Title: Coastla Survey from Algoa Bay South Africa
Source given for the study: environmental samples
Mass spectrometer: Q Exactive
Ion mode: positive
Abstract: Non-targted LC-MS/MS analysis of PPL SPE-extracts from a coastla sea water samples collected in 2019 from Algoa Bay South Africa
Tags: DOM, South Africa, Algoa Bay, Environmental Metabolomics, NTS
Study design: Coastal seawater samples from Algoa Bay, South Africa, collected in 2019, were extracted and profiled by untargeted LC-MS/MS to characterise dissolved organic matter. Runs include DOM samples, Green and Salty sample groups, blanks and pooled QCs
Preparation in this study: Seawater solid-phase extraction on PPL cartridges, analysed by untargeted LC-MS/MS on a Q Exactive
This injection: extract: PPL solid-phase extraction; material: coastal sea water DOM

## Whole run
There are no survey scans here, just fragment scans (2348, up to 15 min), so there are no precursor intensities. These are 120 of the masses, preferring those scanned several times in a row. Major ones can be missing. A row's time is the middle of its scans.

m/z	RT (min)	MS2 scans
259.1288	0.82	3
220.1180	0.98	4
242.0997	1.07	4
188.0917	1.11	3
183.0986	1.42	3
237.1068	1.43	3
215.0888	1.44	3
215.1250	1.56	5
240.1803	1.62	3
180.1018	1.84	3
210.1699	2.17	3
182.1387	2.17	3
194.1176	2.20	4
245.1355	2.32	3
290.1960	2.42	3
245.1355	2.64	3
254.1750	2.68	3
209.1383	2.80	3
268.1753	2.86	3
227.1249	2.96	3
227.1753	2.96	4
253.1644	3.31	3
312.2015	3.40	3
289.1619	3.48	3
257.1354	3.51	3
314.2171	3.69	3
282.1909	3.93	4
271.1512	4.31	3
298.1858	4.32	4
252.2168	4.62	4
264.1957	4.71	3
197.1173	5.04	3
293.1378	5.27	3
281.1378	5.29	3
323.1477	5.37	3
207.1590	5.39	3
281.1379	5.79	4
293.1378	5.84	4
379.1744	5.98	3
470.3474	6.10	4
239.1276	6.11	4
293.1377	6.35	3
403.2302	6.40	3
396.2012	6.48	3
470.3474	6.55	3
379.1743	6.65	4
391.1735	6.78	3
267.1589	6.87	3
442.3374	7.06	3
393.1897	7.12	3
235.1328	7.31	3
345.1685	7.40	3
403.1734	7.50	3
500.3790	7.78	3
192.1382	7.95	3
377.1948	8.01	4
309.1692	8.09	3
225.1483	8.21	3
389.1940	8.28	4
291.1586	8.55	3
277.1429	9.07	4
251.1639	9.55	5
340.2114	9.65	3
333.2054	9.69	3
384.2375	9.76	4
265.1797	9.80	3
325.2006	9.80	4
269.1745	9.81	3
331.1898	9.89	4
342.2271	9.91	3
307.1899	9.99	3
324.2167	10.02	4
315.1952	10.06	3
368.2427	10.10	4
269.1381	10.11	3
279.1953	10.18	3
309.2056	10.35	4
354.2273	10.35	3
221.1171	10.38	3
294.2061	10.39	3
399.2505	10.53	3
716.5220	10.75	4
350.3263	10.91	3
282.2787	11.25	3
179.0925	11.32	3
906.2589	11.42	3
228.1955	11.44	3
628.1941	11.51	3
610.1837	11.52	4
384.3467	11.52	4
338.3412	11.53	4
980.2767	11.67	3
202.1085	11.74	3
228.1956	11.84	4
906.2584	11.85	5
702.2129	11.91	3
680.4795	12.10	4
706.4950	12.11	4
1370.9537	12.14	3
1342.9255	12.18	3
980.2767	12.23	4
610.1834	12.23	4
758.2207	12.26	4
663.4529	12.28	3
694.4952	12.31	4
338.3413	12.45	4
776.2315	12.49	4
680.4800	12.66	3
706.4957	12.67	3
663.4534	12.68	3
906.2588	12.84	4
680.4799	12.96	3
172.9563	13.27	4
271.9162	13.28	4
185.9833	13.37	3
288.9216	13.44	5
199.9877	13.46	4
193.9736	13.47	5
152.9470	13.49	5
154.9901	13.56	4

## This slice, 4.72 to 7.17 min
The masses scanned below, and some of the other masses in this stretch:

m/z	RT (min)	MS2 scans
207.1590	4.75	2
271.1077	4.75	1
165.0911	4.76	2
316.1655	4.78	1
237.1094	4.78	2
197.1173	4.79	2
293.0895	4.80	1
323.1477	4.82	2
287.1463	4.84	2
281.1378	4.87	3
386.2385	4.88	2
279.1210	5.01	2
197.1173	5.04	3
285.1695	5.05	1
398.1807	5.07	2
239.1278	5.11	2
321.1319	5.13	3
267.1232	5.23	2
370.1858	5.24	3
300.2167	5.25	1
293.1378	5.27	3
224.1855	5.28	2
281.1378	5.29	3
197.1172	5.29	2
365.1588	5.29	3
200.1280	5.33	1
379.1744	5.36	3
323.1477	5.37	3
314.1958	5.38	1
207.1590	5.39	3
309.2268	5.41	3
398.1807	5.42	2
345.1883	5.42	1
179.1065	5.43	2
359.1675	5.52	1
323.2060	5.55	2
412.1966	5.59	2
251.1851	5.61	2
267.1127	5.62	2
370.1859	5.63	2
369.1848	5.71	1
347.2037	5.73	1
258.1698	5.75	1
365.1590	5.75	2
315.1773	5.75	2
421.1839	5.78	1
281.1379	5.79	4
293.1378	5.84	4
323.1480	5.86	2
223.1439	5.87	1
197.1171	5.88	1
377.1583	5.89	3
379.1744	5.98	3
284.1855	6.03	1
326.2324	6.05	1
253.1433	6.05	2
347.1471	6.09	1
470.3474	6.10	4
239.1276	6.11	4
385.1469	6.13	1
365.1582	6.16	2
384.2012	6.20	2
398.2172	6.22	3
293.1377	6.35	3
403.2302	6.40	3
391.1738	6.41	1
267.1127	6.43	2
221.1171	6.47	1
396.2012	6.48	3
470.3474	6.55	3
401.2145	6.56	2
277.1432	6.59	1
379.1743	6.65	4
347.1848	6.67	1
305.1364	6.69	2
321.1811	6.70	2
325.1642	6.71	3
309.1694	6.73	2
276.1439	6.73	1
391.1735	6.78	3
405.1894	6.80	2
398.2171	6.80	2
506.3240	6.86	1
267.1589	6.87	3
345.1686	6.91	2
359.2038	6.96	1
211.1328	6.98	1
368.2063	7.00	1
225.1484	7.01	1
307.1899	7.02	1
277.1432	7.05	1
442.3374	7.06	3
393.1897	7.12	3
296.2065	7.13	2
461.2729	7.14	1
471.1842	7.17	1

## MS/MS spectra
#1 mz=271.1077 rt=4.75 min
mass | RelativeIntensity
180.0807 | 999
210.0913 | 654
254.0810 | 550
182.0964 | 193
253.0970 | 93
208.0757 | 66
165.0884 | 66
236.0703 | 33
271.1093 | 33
Putatively 10,11-Dihydro-10,11-dihydroxycarbamazepine (C15H14N2O3, [M+H]+): NC(=O)N1c2ccccc2C(O)C(O)c2ccccc21.
Peaks:
  271.1093: precursor
  254.0810: C15H12NO3+ loss of NH3
  253.0970: C15H13N2O2+ loss of H2O
  236.0703: C15H10NO2+ loss of H2O + NH3
  210.0913: C14H12NO+ loss of CH3NO2
  208.0757: C14H10NO+ loss of CH5NO2
  182.0964: C13H12N+ loss of C2H3NO3
  180.0807: C13H10N+ loss of C2H5NO3

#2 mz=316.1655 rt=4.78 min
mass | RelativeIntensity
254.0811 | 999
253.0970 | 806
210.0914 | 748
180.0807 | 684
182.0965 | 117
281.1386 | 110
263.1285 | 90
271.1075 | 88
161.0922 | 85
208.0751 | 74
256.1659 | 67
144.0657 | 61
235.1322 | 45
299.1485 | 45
Formula candidates: C17H22N3O3+, score 0.54. Top candidate: [M+H]+ of C17H21N3O3. Under C17H22N3O3+: fragments: 271.1075 C15H15N2O3+, 253.0970 C15H13N2O2+, 210.0914 C14H12NO+, 182.0965 C13H12N+, 180.0807 C13H10N+, 161.0922 C6H13N2O3+, 144.0657 C6H10NO3+.

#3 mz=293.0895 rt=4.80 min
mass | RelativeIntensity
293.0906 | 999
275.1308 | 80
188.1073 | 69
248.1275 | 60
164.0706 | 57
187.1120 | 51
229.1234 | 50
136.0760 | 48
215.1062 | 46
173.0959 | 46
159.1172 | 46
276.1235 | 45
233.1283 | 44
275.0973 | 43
Elutes with scan 1, and together they fit one molecule, C15H14N2O3, as [M+H]+ there and [M+Na]+ here. So this ion is probably C15H14N2NaO3+.

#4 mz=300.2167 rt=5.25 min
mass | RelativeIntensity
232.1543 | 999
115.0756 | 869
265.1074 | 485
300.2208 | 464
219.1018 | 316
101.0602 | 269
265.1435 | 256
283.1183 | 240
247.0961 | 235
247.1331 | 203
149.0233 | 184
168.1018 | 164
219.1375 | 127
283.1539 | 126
Best ion formula, uncertain: C16H30NO4+.

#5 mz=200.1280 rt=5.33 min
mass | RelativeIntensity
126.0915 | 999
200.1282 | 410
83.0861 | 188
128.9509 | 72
Likely formula C10H17NO3 ([M+H]+, ion C10H18NO3+). (p = 0.85).
Peaks:
  200.1282: precursor
  126.0915: C7H12NO+ loss of C3H6O2
  83.0861: C6H11+

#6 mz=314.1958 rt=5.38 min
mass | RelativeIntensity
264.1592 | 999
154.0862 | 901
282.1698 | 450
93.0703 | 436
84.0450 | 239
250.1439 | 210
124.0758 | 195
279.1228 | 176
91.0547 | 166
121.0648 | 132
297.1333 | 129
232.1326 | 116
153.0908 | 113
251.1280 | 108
Best ion formula, uncertain: C16H28NO5+. (p = 0.82).
Peaks:
  282.1698: C15H24NO4+ loss of CH4O
  264.1592: C15H22NO3+
  251.1280: C14H19O4+
  250.1439: C14H20NO3+
  154.0862: C8H12NO2+
  153.0908: C9H13O2+
  124.0758: C7H10NO+
  121.0648: C8H9O+
  93.0703: C7H9+
  91.0547: C7H7+
  84.0450: C4H6NO+

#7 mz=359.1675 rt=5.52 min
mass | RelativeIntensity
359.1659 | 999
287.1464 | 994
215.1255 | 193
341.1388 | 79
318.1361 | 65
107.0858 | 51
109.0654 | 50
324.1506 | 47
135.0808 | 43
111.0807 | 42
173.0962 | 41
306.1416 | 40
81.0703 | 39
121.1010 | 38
Fragments with one fitting formula: 107.0858 C8H11+. Formula candidates: C15H28NaO8+, score 0.24.

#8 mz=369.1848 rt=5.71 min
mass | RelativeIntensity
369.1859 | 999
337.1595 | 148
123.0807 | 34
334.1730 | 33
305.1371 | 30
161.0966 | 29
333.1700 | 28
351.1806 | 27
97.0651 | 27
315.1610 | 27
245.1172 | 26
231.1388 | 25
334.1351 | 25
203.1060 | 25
Tentatively COCNc1nc(N(COC)COC)nc(N(COC)COC)n1 (C13H26N6O5, [M+Na]+). This ion alone may not settle the call. (p = 0.64).
Peaks:
  369.1859: precursor
  337.1595: C12H22N6NaO4+ loss of CH4O
  203.1060: C11H13N3O+•
  123.0807: C8H11O+
  97.0651: C6H9O+

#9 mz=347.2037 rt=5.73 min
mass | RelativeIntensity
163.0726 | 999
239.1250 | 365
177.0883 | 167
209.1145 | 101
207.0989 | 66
Appears at about the same time as scan 8, and together they fit one molecule, C13H26N6O5, as [M+Na]+ there and [M+H]+ here. Tentatively COCNc1nc(N(COC)COC)nc(N(COC)COC)n1 (C13H26N6O5, [M+H]+). (p = 0.69). Likely class: Triazines.
Peaks:
  209.1145: C7H17N2O5+
  207.0989: C7H15N2O5+
Ranked candidates for C13H26N6O5 [M+H]+:
  0.69 COCNc1nc(N(COC)COC)nc(N(COC)COC)n1
  0.31 something else

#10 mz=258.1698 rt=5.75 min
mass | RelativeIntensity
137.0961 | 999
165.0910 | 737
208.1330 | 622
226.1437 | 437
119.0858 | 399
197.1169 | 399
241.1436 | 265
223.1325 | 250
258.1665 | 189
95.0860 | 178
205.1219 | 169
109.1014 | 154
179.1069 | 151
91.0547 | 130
Ion formula C13H24NO4+; adduct and structure open. (p = 1.00).
Peaks:
  241.1436: C13H21O4+ loss of NH3
  226.1437: C12H20NO3+ loss of CH4O
  223.1325: C13H19O3+ loss of H2O + NH3
  208.1330: C12H18NO2+
  205.1219: C13H17O2+ loss of 2 H2O + NH3
  197.1169: C11H17O3+ loss of C2H7NO
  179.1069: C11H15O2+
  165.0910: C10H13O2+
  137.0961: C9H13O+
  119.0858: C9H11+
  109.1014: C8H13+
  95.0860: C7H11+
  91.0547: C7H7+

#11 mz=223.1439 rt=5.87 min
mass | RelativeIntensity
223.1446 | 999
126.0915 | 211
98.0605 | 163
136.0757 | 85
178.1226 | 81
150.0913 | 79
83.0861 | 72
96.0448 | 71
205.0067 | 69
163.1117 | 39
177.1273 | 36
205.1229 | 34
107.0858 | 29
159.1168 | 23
Ion formula C12H19N2O2+; adduct and structure open. (p = 0.98).
Peaks:
  223.1446: precursor
  178.1226: C11H16NO+ loss of CH3NO
  163.1117: C11H15O+ loss of CH4N2O
  150.0913: C9H12NO+ loss of C3H7NO
  136.0757: C8H10NO+ loss of C4H9NO
  126.0915: C7H12NO+ loss of C5H7NO
  107.0858: C8H11+
  98.0605: C5H8NO+
  96.0448: C5H6NO+
  83.0861: C6H11+

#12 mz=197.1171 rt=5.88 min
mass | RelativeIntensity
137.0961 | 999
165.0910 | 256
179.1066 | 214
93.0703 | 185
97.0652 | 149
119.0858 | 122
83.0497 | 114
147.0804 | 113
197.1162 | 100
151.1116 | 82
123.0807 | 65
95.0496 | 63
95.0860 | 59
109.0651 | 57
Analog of Methyl jasmonate (CCC=CCC1C(=O)CCC1CC(=O)OC); mass difference -28.0313, -C2H4. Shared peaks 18, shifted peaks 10. That gives C11H16O3 ([M+H]+). Treat the relationship as a lead only.
Peaks:
  197.1162: precursor
  179.1066: C11H15O2+ loss of H2O
  165.0910: C10H13O2+ loss of CH4O
  151.1116: C10H15O+ loss of CH2O2
  147.0804: C10H11O+
  137.0961: C9H13O+ loss of C2H4O2
  123.0807: C8H11O+ loss of C3H6O2
  119.0858: C9H11+ loss of C2H6O3
  109.0651: C7H9O+ loss of C4H8O2
  97.0652: C6H9O+
  95.0860: C7H11+
  95.0496: C6H7O+
  93.0703: C7H9+
  83.0497: C5H7O+

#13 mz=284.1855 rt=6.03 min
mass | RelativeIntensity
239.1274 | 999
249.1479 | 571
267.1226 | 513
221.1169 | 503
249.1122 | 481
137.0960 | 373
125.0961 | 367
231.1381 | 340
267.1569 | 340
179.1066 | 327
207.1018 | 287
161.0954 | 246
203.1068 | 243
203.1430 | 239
Likely formula C15H22O4 ([M+NH4]+, ion C15H26NO4+). (p = 0.77).
Peaks:
  239.1274: C13H19O4+ loss of C2H7N
  231.1381: C15H19O2+ loss of 2 H2O + NH3
  221.1169: C13H17O3+
  207.1018: C12H15O3+
  203.1430: C14H19O+
  203.1068: C13H15O2+
  179.1066: C11H15O2+
  137.0960: C9H13O+
  125.0961: C8H13O+

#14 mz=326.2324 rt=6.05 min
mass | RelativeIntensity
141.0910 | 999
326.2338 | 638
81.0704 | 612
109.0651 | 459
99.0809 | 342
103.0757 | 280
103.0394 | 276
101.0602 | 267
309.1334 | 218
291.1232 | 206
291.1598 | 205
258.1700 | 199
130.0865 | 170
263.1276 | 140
Ion formula C18H32NO4+; adduct and structure open. (p = 1.00).
Peaks:
  326.2338: precursor
  258.1700: C13H24NO4+ loss of C5H8
  141.0910: C8H13O2+
  130.0865: C6H12NO2+
  109.0651: C7H9O+
  103.0757: C5H11O2+
  103.0394: C4H7O3+
  101.0602: C5H9O2+
  99.0809: C6H11O+
  81.0704: C6H9+

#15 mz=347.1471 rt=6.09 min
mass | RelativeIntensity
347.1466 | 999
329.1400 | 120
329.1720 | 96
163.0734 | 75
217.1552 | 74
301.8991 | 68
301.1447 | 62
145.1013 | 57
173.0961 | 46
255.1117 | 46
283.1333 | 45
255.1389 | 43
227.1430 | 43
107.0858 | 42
Fragments with one fitting formula: 145.1013 C11H13+, 107.0858 C8H11+.

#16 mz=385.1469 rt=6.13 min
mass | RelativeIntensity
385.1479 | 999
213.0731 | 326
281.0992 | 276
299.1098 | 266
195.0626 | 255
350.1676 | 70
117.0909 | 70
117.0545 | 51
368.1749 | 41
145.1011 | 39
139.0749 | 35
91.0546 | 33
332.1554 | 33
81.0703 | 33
Likely formula C16H26O9 ([M+Na]+, ion C16H26NaO9+). (p = 0.95).
Peaks:
  385.1479: precursor
  299.1098: C12H20NaO7+ loss of C4H6O2
  281.0992: C12H18NaO6+
  213.0731: C8H14NaO5+
  195.0626: C8H12NaO4+
  145.1011: C11H13+
  139.0749: C8H11O2+
  117.0909: C6H13O2+
  117.0545: C5H9O3+
  91.0546: C7H7+
  81.0703: C6H9+
Ranked candidates for C16H26O9 [M+Na]+:
  0.46 CC(O)CC(=O)OC(C)CC(=O)OC(C)CC(=O)OC(C)CC(=O)O
  0.04 CCC(O)C(=O)OC(CC)C(=O)OC(CC)C(=O)OC(CC)C(=O)O
  0.50 something else

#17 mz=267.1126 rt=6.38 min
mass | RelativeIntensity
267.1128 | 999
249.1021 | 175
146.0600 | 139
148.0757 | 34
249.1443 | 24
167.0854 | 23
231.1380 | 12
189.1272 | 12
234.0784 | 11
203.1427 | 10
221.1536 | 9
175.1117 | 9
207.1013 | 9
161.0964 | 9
Likely formula C16H14N2O2 ([M+H]+, ion C16H15N2O2+). (p = 0.84).
Peaks:
  267.1128: precursor
  249.1021: C16H13N2O+ loss of H2O
  167.0854: C13H11+
  148.0757: C9H10NO+
  146.0600: C9H8NO+

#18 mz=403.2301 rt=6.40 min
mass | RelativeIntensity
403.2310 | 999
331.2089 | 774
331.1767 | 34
Likely formula C18H36O8 ([M+Na]+, ion C18H36NaO8+). (p = 0.97).
Peaks:
  403.2310: precursor
  331.2089: C15H32NaO6+ loss of C3H4O2
Ranked candidates for C18H36O8 [M+Na]+:
  0.27 CCC(C)COCCOCCOCCOCCOCCOCCC(=O)O
  0.22 CCCCCOCCOCCOCCOCCOCCOCCC(=O)O
  0.05 CC(O)COC(C)COC(C)COC(C)COC(C)COCCC(=O)O
  0.46 something else

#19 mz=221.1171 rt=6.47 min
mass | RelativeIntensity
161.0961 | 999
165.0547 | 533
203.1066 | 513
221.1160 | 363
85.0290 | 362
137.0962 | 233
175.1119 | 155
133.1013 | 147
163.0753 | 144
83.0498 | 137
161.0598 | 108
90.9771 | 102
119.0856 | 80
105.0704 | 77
Ion formula C13H17O3+; adduct and structure open. (p = 1.00).
Peaks:
  221.1160: precursor
  203.1066: C13H15O2+ loss of H2O
  175.1119: C12H15O+ loss of CH2O2
  165.0547: C9H9O3+ loss of C4H8
  163.0753: C10H11O2+ loss of C3H6O
  161.0961: C11H13O+ loss of C2H4O2
  161.0598: C10H9O2+ loss of C3H8O
  137.0962: C9H13O+ loss of C4H4O2
  119.0856: C9H11+
  105.0704: C8H9+
  85.0290: C4H5O2+
  83.0498: C5H7O+

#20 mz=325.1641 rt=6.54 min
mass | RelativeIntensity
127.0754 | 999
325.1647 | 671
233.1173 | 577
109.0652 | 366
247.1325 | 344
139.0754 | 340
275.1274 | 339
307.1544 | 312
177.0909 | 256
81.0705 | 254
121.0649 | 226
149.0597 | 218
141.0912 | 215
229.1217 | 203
Likely formula C17H24O6 ([M+H]+, ion C17H25O6+). (p = 0.83).
Peaks:
  325.1647: precursor
  307.1544: C17H23O5+ loss of H2O
  275.1274: C16H19O4+
  247.1325: C15H19O3+ loss of C2H6O3
  233.1173: C14H17O3+ loss of C3H8O3
  177.0909: C11H13O2+
  149.0597: C9H9O2+
  141.0912: C8H13O2+
  139.0754: C8H11O2+
  127.0754: C7H11O2+
  121.0649: C8H9O+
  109.0652: C7H9O+
  81.0705: C6H9+

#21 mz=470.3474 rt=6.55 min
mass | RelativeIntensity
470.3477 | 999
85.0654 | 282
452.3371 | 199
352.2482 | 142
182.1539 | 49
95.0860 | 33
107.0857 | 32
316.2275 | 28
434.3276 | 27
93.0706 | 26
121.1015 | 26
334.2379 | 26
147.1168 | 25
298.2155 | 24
Ion formula C26H48NO6+; adduct and structure open. (p = 1.00).
Peaks:
  470.3477: precursor
  452.3371: C26H46NO5+ loss of H2O
  434.3276: C26H44NO4+ loss of 2 H2O
  352.2482: C20H34NO4+
  182.1539: C11H20NO+
  147.1168: C11H15+
  121.1015: C9H13+
  107.0857: C8H11+
  95.0860: C7H11+
  93.0706: C7H9+
  85.0654: C5H9O+

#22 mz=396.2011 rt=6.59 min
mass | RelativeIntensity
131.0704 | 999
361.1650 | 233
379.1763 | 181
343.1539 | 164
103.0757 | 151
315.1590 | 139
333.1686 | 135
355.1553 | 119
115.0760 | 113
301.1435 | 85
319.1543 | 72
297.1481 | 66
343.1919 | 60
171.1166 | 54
Likely formula C20H26O7 ([M+NH4]+, ion C20H30NO7+). (p = 0.96).
Peaks:
  379.1763: C20H27O7+ loss of NH3
  361.1650: C20H25O6+ loss of H2O + NH3
  343.1539: C20H23O5+ loss of 2 H2O + NH3
  319.1543: C18H23O5+ loss of C2H7NO2
  315.1590: C19H23O4+
  301.1435: C18H21O4+
  297.1481: C19H21O3+
  171.1166: C13H15+
  131.0704: C6H11O3+
  115.0760: C6H11O2+
  103.0757: C5H11O2+

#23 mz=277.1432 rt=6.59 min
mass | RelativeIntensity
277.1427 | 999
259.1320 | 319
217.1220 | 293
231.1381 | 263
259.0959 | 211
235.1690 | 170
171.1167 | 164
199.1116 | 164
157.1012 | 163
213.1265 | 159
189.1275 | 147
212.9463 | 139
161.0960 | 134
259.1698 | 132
Ion formula C16H21O4+; adduct and structure open. (p = 0.99).
Peaks:
  277.1427: precursor
  231.1381: C15H19O2+ loss of CH2O2
  217.1220: C14H17O2+ loss of C2H4O2
  199.1116: C14H15O+ loss of C2H6O3
  189.1275: C13H17O+ loss of C3H4O3
  171.1167: C13H15+
  161.0960: C11H13O+
  157.1012: C12H13+

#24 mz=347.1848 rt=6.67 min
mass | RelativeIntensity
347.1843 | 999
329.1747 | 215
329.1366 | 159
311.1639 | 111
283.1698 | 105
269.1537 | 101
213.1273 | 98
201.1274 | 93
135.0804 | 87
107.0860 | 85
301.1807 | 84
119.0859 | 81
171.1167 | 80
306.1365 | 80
Ion formula C20H27O5+; adduct and structure open. (p = 1.00).
Peaks:
  347.1843: precursor
  329.1747: C20H25O4+ loss of H2O
  311.1639: C20H23O3+ loss of 2 H2O
  301.1807: C19H25O3+ loss of CH2O2
  283.1698: C19H23O2+ loss of CH2O2 + H2O
  269.1537: C18H21O2+ loss of C2H6O3
  213.1273: C15H17O+
  201.1274: C14H17O+
  171.1167: C13H15+
  135.0804: C9H11O+
  119.0859: C9H11+
  107.0860: C8H11+

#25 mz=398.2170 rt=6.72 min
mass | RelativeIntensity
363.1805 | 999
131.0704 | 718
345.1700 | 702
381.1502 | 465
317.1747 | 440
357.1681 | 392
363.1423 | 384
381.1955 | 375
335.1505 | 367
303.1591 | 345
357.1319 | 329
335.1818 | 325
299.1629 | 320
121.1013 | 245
Likely formula C20H28O7 ([M+NH4]+, ion C20H32NO7+). (p = 0.93).
Peaks:
  363.1805: C20H27O6+ loss of H2O + NH3
  345.1700: C20H25O5+ loss of 2 H2O + NH3
  335.1505: C18H23O6+
  317.1747: C19H25O4+
  303.1591: C18H23O4+
  131.0704: C6H11O3+
  121.1013: C9H13+

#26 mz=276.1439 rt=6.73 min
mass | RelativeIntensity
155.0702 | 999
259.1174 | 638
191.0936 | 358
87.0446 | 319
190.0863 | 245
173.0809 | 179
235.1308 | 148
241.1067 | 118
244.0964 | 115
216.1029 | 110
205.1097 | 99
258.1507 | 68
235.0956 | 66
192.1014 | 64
Ion formula C12H22NO6+; adduct and structure open. (p = 1.00).
Peaks:
  259.1174: C12H19O6+ loss of NH3
  241.1067: C12H17O5+ loss of H2O + NH3
  190.0863: C11H12NO2+
  173.0809: C8H13O4+
  155.0702: C8H11O3+
  87.0446: C4H7O2+

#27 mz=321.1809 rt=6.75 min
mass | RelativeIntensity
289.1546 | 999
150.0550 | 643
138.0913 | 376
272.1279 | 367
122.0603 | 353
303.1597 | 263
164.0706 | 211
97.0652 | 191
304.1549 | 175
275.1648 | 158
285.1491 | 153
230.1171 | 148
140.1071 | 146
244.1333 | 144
Likely formula C17H24N2O4 ([M+H]+, ion C17H25N2O4+). (p = 0.79).
Peaks:
  304.1549: C17H22NO4+ loss of NH3
  289.1546: C16H21N2O3+ loss of CH4O
  272.1279: C16H18NO3+
  244.1333: C15H18NO2+ loss of C2H7NO2
  164.0706: C9H10NO2+
  150.0550: C8H8NO2+
  140.1071: C8H14NO+
  138.0913: C8H12NO+
  122.0603: C7H8NO+
  97.0652: C6H9O+

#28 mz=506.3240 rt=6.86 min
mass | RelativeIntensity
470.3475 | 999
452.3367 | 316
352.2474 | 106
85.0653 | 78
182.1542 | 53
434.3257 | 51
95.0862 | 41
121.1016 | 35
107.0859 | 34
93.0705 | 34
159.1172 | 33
Precursor loses HCl to 470.3475. Fragments with one fitting formula: 85.0653 C5H9O+.

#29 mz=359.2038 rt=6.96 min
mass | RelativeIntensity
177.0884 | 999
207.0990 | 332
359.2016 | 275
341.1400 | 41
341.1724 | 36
Level 3: related to the [M+H]+ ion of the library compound, COCN(CO)c1nc(N(COC)COC)nc(N(COC)COC)n1, with -H2O (-18.0106 Da). 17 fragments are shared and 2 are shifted. Ion formula C14H27N6O5+. Suggests water lost: an anhydro form, or an in-source dehydration ion of the same compound. The scaffold is a hypothesis.
Peaks:
  359.2016: precursor
  207.0990: C7H15N2O5+

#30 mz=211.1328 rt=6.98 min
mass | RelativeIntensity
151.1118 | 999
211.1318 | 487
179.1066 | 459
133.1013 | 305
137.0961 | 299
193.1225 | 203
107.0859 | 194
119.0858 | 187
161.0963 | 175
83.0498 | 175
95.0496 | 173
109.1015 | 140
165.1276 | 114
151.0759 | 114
Ion formula C12H19O3+; adduct and structure open. (p = 1.00).
Peaks:
  211.1318: precursor
  193.1225: C12H17O2+ loss of H2O
  179.1066: C11H15O2+ loss of CH4O
  165.1276: C11H17O+ loss of CH2O2
  161.0963: C11H13O+
  151.1118: C10H15O+ loss of C2H4O2
  151.0759: C9H11O2+ loss of C3H8O
  137.0961: C9H13O+ loss of C3H6O2
  119.0858: C9H11+ loss of C3H8O3
  109.1015: C8H13+
  107.0859: C8H11+
  95.0496: C6H7O+
  83.0498: C5H7O+

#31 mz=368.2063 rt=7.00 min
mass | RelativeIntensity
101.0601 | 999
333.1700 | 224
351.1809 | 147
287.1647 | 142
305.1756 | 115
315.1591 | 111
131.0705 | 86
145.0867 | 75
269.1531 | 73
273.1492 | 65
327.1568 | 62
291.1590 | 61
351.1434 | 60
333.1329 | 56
Likely formula C19H26O6 ([M+NH4]+, ion C19H30NO6+). (p = 0.91).
Peaks:
  351.1809: C19H27O6+ loss of NH3
  333.1700: C19H25O5+ loss of H2O + NH3
  315.1591: C19H23O4+ loss of 2 H2O + NH3
  305.1756: C18H25O4+ loss of CH5NO2
  291.1590: C17H23O4+ loss of C2H7NO2
  287.1647: C18H23O3+
  273.1492: C17H21O3+
  145.0867: C7H13O3+
  131.0705: C6H11O3+
  101.0601: C5H9O2+

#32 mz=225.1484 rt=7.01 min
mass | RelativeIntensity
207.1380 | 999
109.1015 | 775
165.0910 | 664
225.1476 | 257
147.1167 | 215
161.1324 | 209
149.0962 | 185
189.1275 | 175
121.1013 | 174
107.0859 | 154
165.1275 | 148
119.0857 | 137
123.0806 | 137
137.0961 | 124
Likely formula C13H20O3 ([M+H]+, ion C13H21O3+). (p = 0.76).
Peaks:
  225.1476: precursor
  207.1380: C13H19O2+ loss of H2O
  189.1275: C13H17O+ loss of 2 H2O
  165.1275: C11H17O+ loss of C2H4O2
  165.0910: C10H13O2+ loss of C3H8O
  161.1324: C12H17+ loss of CH2O2 + H2O
  149.0962: C10H13O+ loss of C3H8O2
  147.1167: C11H15+ loss of C2H6O3
  137.0961: C9H13O+ loss of C4H8O2
  123.0806: C8H11O+
  121.1013: C9H13+
  119.0857: C9H11+
  109.1015: C8H13+
  107.0859: C8H11+

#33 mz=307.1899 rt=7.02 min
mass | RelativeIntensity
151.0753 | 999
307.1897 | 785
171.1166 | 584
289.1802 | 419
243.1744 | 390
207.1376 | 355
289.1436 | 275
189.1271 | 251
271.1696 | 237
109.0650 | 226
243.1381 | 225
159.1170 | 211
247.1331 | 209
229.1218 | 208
Ion formula C18H27O4+; adduct and structure open. (p = 0.99).
Peaks:
  307.1897: precursor
  289.1802: C18H25O3+ loss of H2O
  271.1696: C18H23O2+ loss of 2 H2O
  247.1331: C15H19O3+ loss of C3H8O
  243.1744: C17H23O+ loss of CH2O2 + H2O
  243.1381: C16H19O2+
  207.1376: C13H19O2+
  189.1271: C13H17O+
  171.1166: C13H15+
  159.1170: C12H15+
  151.0753: C9H11O2+
  109.0650: C7H9O+

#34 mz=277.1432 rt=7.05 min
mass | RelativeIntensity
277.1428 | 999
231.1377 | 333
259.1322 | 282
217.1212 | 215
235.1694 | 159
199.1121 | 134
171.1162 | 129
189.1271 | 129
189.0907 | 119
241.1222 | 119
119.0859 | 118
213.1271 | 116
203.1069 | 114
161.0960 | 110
Ion formula C16H21O4+; adduct and structure open. (p = 1.00).
Peaks:
  277.1428: precursor
  241.1222: C16H17O2+ loss of 2 H2O
  231.1377: C15H19O2+ loss of CH2O2
  213.1271: C15H17O+ loss of CH2O2 + H2O
  203.1069: C13H15O2+ loss of C3H6O2
  199.1121: C14H15O+ loss of C2H6O3
  189.1271: C13H17O+ loss of C3H4O3
  189.0907: C12H13O2+ loss of C4H8O2
  161.0960: C11H13O+
  119.0859: C9H11+

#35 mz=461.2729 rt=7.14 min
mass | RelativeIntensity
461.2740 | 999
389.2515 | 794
Best ion formula, uncertain: C21H42NaO9+. This ion alone may not settle the call. (p = 0.52).
Peaks:
  461.2740: precursor
  389.2515: C18H38NaO7+ loss of C3H4O2

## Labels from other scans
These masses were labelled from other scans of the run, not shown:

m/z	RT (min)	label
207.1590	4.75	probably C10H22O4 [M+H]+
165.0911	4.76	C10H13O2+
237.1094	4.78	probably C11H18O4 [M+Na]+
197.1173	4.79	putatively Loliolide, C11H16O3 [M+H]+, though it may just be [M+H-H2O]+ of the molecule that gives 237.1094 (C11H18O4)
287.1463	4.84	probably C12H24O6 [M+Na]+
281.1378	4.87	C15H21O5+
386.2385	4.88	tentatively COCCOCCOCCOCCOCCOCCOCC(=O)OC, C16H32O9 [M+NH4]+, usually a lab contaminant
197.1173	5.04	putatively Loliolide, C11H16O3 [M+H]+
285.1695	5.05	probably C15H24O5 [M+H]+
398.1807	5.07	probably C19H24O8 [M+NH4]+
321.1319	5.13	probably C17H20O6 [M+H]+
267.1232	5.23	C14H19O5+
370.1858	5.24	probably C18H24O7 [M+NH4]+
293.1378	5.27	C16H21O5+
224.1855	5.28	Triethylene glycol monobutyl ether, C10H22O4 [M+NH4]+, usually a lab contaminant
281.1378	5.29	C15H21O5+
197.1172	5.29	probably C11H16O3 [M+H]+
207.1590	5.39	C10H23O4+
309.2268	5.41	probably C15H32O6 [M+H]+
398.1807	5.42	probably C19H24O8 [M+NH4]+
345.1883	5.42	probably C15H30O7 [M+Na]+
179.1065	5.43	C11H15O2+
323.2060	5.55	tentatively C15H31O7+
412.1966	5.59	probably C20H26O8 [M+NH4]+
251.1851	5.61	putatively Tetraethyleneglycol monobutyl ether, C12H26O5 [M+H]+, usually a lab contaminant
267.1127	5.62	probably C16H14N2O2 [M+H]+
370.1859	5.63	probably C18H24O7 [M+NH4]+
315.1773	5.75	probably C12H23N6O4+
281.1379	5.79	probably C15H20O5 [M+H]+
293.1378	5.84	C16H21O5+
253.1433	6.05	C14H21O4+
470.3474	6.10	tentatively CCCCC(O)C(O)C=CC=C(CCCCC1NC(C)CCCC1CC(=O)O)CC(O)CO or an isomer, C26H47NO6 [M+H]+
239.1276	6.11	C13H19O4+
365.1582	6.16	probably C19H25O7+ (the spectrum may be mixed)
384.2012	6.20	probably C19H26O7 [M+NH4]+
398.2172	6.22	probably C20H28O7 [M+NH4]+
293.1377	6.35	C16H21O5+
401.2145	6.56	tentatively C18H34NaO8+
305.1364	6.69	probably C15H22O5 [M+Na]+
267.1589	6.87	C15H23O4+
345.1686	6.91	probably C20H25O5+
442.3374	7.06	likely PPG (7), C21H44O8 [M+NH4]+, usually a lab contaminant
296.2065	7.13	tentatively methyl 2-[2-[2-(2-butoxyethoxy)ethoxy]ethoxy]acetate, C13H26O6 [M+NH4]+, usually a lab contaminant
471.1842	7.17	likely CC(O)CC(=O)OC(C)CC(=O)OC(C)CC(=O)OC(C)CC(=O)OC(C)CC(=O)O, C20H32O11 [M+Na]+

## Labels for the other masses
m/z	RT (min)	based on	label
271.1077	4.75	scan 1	putatively 10,11-Dihydro-10,11-dihydroxycarbamazepine, C15H14N2O3 [M+H]+
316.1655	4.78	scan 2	no label
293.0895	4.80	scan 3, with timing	probably [M+Na]+ of the molecule that gives 271.1077 (putatively 10,11-Dihydro-10,11-dihydroxycarbamazepine)
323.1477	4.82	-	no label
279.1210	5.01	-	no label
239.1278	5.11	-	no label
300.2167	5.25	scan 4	tentatively C16H30NO4+
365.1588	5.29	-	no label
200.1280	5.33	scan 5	probably C10H17NO3 [M+H]+
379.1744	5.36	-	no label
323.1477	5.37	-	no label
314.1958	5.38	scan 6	tentatively C16H28NO5+
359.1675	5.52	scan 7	no label
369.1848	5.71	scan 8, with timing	probably [M+Na]+ of the molecule that gives 347.2037 (tentatively COCNc1nc(N(COC)COC)nc(N(COC)COC)n1), usually a lab contaminant
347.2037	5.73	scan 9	tentatively COCNc1nc(N(COC)COC)nc(N(COC)COC)n1, C13H26N6O5 [M+H]+, usually a lab contaminant
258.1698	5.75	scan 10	C13H24NO4+
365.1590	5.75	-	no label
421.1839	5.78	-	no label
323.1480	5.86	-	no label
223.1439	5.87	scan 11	C12H19N2O2+
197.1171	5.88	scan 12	probably C11H16O3 [M+H]+
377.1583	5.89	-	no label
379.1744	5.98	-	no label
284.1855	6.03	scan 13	probably C15H22O4 [M+NH4]+
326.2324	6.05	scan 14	C18H32NO4+
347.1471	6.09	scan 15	no label
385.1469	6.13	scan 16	probably C16H26O9 [M+Na]+
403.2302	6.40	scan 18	probably C18H36O8 [M+Na]+
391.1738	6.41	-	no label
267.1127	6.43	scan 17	probably C16H14N2O2 [M+H]+
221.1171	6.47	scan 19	C13H17O3+
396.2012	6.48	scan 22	probably C20H26O7 [M+NH4]+
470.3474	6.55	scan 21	C26H48NO6+
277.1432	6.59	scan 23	C16H21O4+
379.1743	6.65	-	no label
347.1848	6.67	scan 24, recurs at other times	C20H27O5+ (perhaps background, or a peak's tail)
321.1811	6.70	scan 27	probably C17H24N2O4 [M+H]+
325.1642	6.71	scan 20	probably C17H24O6 [M+H]+
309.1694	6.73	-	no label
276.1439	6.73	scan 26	C12H22NO6+
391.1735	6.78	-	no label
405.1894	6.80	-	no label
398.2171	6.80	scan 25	probably C20H28O7 [M+NH4]+
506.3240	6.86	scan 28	no label
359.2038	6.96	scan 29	C14H27N6O5+
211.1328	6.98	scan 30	C12H19O3+
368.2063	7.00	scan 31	probably C19H26O6 [M+NH4]+
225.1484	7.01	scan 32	probably C13H20O3 [M+H]+
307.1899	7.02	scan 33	C18H27O4+
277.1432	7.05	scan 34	C16H21O4+
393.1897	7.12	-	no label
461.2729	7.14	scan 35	tentatively C21H42NaO9+

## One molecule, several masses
- At 4.75 min, 2 masses probably come from one molecule, putatively 10,11-Dihydro-10,11-dihydroxycarbamazepine (C15H14N2O3): 271.1077 [M+H]+ and 293.0895 [M+Na]+.
- At 5.73 min, 2 masses probably come from one molecule, tentatively COCNc1nc(N(COC)COC)nc(N(COC)COC)n1 (C13H26N6O5), usually a lab contaminant: 347.2037 [M+H]+ and 369.1848 [M+Na]+.